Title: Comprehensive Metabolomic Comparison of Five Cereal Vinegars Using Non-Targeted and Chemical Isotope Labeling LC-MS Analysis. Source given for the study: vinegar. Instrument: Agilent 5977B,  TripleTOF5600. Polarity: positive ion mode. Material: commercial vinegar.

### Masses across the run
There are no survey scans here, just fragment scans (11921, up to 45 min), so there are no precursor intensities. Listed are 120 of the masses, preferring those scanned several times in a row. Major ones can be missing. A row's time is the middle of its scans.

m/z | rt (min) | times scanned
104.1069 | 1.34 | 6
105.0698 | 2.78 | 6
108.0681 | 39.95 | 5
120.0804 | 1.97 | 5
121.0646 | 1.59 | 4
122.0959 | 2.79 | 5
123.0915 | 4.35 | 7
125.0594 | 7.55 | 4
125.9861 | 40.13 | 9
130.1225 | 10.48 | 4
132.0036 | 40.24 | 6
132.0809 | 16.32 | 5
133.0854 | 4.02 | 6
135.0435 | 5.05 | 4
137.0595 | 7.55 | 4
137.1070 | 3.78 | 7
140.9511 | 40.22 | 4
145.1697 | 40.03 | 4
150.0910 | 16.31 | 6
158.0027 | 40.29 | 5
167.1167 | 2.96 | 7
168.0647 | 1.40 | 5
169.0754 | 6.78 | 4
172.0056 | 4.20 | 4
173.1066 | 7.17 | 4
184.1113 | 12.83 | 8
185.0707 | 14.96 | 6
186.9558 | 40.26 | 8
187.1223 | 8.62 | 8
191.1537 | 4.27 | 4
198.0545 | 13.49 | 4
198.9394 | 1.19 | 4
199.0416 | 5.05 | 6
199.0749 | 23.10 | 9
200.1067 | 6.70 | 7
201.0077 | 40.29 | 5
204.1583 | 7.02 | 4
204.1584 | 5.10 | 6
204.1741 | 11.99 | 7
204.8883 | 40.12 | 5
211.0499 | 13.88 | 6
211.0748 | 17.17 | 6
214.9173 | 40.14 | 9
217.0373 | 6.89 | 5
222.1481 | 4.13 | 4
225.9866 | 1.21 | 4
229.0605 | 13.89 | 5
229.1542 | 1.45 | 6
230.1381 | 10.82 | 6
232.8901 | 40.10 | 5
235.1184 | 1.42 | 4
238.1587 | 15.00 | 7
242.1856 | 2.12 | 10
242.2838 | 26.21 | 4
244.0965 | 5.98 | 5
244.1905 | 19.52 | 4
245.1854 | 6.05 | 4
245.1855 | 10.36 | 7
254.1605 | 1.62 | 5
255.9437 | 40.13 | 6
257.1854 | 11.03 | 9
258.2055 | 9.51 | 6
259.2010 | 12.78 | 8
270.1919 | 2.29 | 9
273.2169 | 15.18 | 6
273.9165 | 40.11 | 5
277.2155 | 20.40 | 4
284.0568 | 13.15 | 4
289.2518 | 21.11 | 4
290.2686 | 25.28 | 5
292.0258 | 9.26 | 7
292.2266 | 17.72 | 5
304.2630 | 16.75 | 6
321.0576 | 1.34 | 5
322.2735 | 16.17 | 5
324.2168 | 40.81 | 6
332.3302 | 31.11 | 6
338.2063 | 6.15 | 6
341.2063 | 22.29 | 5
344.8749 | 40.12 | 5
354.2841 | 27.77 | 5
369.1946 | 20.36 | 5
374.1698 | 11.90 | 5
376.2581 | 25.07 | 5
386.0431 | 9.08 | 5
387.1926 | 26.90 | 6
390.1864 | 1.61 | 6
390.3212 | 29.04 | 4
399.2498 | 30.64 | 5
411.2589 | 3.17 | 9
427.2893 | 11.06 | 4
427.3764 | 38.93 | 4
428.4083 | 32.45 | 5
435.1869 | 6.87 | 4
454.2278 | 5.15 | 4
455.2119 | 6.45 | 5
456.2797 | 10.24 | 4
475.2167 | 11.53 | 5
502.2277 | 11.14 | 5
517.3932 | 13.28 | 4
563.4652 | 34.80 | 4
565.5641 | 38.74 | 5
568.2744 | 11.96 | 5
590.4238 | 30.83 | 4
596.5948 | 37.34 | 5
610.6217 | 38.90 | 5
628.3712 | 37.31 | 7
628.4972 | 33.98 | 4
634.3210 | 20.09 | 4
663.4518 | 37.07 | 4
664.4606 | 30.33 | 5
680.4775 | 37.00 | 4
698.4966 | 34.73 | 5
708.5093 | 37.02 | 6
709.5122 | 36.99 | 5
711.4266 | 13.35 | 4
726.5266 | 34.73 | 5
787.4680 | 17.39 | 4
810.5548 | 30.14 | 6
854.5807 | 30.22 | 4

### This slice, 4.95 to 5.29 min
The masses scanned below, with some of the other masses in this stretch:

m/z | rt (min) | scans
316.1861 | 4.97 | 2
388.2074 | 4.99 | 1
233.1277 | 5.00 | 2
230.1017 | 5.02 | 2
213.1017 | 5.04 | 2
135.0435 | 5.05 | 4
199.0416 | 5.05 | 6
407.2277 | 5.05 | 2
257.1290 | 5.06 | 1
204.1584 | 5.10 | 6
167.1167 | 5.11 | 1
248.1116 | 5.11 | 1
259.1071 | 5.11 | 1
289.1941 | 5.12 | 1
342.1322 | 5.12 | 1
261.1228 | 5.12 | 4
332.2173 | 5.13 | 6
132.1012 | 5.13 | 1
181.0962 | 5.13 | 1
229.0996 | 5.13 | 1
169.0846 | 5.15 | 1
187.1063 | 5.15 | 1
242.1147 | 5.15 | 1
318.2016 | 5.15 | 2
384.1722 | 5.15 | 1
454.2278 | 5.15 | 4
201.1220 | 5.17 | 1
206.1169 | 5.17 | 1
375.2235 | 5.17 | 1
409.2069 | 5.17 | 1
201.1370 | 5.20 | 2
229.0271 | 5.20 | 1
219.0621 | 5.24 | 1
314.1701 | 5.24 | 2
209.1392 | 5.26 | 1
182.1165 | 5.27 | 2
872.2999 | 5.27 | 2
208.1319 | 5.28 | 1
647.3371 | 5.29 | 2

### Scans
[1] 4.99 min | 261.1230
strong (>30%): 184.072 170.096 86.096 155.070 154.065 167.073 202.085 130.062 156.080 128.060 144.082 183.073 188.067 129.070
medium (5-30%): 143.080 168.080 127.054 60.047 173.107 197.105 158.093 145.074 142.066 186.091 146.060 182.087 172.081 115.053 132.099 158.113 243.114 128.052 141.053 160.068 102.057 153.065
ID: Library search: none. No confident formula. Neutral losses: H2O to 243.114, C2H5NO2 to 186.091. Fragments with one fitting formula: 170.096 C12H12N+, 144.082 C10H10N+, 142.066 C10H8N+, 129.070 C10H9+, 127.054 C10H7+, 86.096 C5H12N+.

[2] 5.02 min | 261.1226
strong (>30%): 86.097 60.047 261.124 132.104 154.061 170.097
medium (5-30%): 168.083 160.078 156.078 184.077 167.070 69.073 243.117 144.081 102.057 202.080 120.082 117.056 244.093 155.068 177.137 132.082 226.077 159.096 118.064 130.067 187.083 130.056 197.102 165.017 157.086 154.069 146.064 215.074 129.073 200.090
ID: C14H17N2O3+; most likely C14H16N2O3 as [M+H]+. No structure assigned.

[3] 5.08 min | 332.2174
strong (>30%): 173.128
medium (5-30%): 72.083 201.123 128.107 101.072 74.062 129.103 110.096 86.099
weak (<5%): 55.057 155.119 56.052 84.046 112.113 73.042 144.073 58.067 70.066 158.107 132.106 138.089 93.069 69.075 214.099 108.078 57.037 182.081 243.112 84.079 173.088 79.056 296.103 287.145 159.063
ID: C15H30N3O5+; most likely C15H29N3O5 as [M+H]+. No structure assigned. (p = 0.95).
Ranked candidates for C15H29N3O5 [M+H]+: Thr-Val-Leu, CC(C)CC(NC(=O)C(NC(=O)C(N)C(C)O)C(C)C)C(=O)O (0.20) | Thr-Val-Ile, CCC(C)C(NC(=O)C(NC(=O)C(N)C(C)O)C(C)C)C(=O)O (0.14) | other (0.66)
Fragment ions: 101.072 C4H9N2O+ | 110.096 C7H12N+ | 128.107 C7H14NO+ | 129.103 C6H13N2O+ | 173.128 C8H17N2O2+ (C7H13NO3 lost) | 201.123 C9H17N2O3+ (C6H13NO2 lost)

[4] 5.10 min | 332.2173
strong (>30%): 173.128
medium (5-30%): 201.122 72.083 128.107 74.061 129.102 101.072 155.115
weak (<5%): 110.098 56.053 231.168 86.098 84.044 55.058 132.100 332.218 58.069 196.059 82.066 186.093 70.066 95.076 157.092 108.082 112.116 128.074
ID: C15H30N3O5+; most likely C15H29N3O5 as [M+H]+. No structure assigned. A better scan would help confirm this. (p = 0.93).
Ranked candidates for C15H29N3O5 [M+H]+: Thr-Val-Leu, CC(C)CC(NC(=O)C(NC(=O)C(N)C(C)O)C(C)C)C(=O)O (0.18) | Thr-Val-Ile, CCC(C)C(NC(=O)C(NC(=O)C(N)C(C)O)C(C)C)C(=O)O (0.13) | other (0.69)
Fragment ions: 101.072 C4H9N2O+ | 128.107 C7H14NO+ | 129.102 C6H13N2O+ | 173.128 C8H17N2O2+ (C7H13NO3 lost) | 332.218 C15H30N3O5+ precursor

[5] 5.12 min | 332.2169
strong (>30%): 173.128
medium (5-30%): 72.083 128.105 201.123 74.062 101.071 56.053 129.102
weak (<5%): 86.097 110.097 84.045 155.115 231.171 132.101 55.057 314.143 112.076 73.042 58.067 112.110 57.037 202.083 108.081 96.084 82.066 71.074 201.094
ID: C15H30N3O5+; most likely C15H29N3O5 as [M+H]+. No structure assigned. (p = 0.98).
Ranked candidates for C15H29N3O5 [M+H]+: Thr-Val-Leu, CC(C)CC(NC(=O)C(NC(=O)C(N)C(C)O)C(C)C)C(=O)O (0.21) | Thr-Val-Ile, CCC(C)C(NC(=O)C(NC(=O)C(N)C(C)O)C(C)C)C(=O)O (0.09) | other (0.70)
Fragment ions: 86.097 C5H12N+ | 101.071 C4H9N2O+ | 110.097 C7H12N+ | 129.102 C6H13N2O+ | 173.128 C8H17N2O2+ (C7H13NO3 lost) | 201.123 C9H17N2O3+ (C6H13NO2 lost)

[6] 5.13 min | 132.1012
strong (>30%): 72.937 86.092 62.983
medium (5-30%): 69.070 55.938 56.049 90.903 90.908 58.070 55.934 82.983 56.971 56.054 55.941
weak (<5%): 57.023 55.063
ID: The ion is C6H14NO2+. Possibly formed in the source. Some main peaks are unassigned, so the spectrum may be mixed.

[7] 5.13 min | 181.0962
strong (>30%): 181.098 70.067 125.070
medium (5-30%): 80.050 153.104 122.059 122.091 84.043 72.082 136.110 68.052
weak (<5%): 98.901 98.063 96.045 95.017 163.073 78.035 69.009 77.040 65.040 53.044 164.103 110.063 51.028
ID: The ion is C9H13N2O2+. A better scan would help confirm this.

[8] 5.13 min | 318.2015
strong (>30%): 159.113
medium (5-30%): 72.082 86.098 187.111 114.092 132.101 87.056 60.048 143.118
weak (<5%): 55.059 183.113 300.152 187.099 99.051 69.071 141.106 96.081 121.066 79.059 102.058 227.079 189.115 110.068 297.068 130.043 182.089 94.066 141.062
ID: C14H28N3O5+; most likely C14H27N3O5 as [M+H]+. No structure assigned. (p = 0.98). Class: Carboxylic acids and derivatives.
Ranked candidates for C14H27N3O5 [M+H]+: Ser-Val-Leu, CC(C)CC(NC(=O)C(NC(=O)C(N)CO)C(C)C)C(=O)O (0.07) | Ser-Val-Ile, CCC(C)C(NC(=O)C(NC(=O)C(N)CO)C(C)C)C(=O)O (0.07) | other (0.86)
Fragment ions: 72.082 C4H10N+ | 86.098 C5H12N+ | 87.056 C3H7N2O+ | 114.092 C6H12NO+ | 132.101 C6H14NO2+ (C8H14N2O3 lost) | 143.118 C7H15N2O+ (C7H13NO4 lost) | 159.113 C7H15N2O2+ (C7H13NO3 lost)

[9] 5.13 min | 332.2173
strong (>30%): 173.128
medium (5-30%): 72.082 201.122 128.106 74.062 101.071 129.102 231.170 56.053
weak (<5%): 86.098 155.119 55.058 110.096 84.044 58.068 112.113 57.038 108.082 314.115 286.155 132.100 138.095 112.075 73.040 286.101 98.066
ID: C15H30N3O5+; most likely C15H29N3O5 as [M+H]+. No structure assigned. (p = 0.98).
Ranked candidates for C15H29N3O5 [M+H]+: Thr-Val-Leu, CC(C)CC(NC(=O)C(NC(=O)C(N)C(C)O)C(C)C)C(=O)O (0.21) | Thr-Val-Ile, CCC(C)C(NC(=O)C(NC(=O)C(N)C(C)O)C(C)C)C(=O)O (0.09) | other (0.70)
Fragment ions: 86.098 C5H12N+ | 101.071 C4H9N2O+ | 128.106 C7H14NO+ | 129.102 C6H13N2O+ | 155.119 C8H15N2O+ (C7H15NO4 lost) | 173.128 C8H17N2O2+ (C7H13NO3 lost) | 201.122 C9H17N2O3+ (C6H13NO2 lost) | 231.170 C11H23N2O3+ (C4H7NO2 lost)

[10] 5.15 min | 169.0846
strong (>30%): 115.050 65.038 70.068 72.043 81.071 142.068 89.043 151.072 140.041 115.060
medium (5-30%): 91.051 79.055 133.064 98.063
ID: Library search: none. No confident formula. Neutral losses: 2 H2O to 133.064. Fragments with one fitting formula: 115.050 C4H7N2O2+, 79.055 C6H7+, 65.038 C5H5+.

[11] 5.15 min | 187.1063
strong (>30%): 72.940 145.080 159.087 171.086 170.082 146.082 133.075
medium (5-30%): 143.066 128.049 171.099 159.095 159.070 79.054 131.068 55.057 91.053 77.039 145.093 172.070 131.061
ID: Tentative composition C8H15N2O3+. Possibly formed in the source.

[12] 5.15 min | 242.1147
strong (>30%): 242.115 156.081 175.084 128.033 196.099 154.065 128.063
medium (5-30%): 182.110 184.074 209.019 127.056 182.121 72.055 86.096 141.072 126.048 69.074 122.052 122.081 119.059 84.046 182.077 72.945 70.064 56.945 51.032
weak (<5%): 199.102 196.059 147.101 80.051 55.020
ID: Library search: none. No confident formula. Fragments with one fitting formula: 122.081 C4H12NO3+, 86.096 C5H12N+, 72.055 C2H6N3+, 70.064 C4H8N+.

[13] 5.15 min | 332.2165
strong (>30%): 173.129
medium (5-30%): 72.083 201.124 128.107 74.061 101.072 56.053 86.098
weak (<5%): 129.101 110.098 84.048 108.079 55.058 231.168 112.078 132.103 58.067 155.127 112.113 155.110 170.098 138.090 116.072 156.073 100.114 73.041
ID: C15H30N3O5+; most likely C15H29N3O5 as [M+H]+. No structure assigned. A better scan would help confirm this. (p = 0.93).
Ranked candidates for C15H29N3O5 [M+H]+: Thr-Val-Leu, CC(C)CC(NC(=O)C(NC(=O)C(N)C(C)O)C(C)C)C(=O)O (0.18) | Thr-Val-Ile, CCC(C)C(NC(=O)C(NC(=O)C(N)C(C)O)C(C)C)C(=O)O (0.13) | other (0.69)
Fragment ions: 101.072 C4H9N2O+ | 110.098 C7H12N+ | 128.107 C7H14NO+ | 173.129 C8H17N2O2+ (C7H13NO3 lost) | 201.124 C9H17N2O3+ (C6H13NO2 lost)

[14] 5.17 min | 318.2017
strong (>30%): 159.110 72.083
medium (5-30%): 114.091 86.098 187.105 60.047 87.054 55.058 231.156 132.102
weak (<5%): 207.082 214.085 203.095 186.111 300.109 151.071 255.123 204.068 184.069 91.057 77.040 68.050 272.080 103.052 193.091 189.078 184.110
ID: The ion is C14H28N3O5+. A better scan would help confirm this. Some main peaks are unassigned, so the spectrum may be mixed.

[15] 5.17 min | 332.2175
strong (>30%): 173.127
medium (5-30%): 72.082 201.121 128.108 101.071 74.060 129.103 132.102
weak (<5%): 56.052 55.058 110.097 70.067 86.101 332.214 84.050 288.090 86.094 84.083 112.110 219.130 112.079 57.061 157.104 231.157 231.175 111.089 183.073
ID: C15H30N3O5+; most likely C15H29N3O5 as [M+H]+. No structure assigned. A better scan would help confirm this. (p = 0.93).
Ranked candidates for C15H29N3O5 [M+H]+: Thr-Val-Leu, CC(C)CC(NC(=O)C(NC(=O)C(N)C(C)O)C(C)C)C(=O)O (0.18) | Thr-Val-Ile, CCC(C)C(NC(=O)C(NC(=O)C(N)C(C)O)C(C)C)C(=O)O (0.13) | other (0.69)
Fragment ions: 74.060 C3H8NO+ | 101.071 C4H9N2O+ | 129.103 C6H13N2O+ | 132.102 C6H14NO2+ | 173.127 C8H17N2O2+ (C7H13NO3 lost)

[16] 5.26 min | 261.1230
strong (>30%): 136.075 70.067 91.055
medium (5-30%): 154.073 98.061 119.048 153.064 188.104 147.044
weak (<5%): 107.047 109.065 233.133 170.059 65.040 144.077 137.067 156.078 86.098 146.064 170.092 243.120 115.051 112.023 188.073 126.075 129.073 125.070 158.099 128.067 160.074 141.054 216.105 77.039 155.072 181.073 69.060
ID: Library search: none. No confident formula. Fragments with one fitting formula: 98.061 C5H8NO+, 91.055 C7H7+.

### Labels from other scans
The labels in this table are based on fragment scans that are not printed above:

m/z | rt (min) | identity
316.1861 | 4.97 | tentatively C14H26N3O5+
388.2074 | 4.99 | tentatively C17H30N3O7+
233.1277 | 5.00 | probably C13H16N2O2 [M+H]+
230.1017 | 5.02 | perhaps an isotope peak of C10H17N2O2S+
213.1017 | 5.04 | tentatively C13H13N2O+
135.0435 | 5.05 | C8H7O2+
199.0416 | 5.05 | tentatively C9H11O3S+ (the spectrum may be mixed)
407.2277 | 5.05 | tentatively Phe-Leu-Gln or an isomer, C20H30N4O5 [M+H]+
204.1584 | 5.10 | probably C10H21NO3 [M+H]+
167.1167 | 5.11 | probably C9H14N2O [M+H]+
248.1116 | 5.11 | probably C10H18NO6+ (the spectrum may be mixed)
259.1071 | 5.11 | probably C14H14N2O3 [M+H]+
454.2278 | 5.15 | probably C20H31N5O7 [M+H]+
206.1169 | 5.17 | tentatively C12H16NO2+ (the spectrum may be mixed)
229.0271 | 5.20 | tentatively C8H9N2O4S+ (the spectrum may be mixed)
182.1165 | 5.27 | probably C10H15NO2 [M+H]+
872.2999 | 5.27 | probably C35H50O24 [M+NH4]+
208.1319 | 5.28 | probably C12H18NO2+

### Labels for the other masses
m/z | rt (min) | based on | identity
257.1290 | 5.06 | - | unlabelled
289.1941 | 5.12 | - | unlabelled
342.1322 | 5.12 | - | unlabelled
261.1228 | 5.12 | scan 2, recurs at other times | probably C14H16N2O3 [M+H]+ (perhaps background, or a peak's tail)
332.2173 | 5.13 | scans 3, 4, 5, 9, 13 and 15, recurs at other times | probably C15H29N3O5 [M+H]+ (perhaps background, or a peak's tail)
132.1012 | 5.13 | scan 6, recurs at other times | probably C6H14NO2+ (the spectrum may be mixed) (perhaps background, or a peak's tail)
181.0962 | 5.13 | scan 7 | probably C9H13N2O2+
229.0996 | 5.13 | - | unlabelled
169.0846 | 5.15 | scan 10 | unlabelled
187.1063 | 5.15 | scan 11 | tentatively C8H15N2O3+
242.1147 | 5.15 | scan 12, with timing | probably [M+K]+ of the molecule that gives 204.1584 (C10H21NO3)
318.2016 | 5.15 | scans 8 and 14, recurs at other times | probably C14H27N3O5 [M+H]+ (perhaps background, or a peak's tail)
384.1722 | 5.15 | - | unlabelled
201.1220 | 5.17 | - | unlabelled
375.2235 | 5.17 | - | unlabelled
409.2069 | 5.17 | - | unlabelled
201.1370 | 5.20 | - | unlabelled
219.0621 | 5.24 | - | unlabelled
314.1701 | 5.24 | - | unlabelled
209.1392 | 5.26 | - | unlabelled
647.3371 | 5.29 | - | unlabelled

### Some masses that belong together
- At 5.10 min, 2 masses probably come from one molecule, C10H21NO3: 204.1584 [M+H]+ and 242.1147 [M+K]+.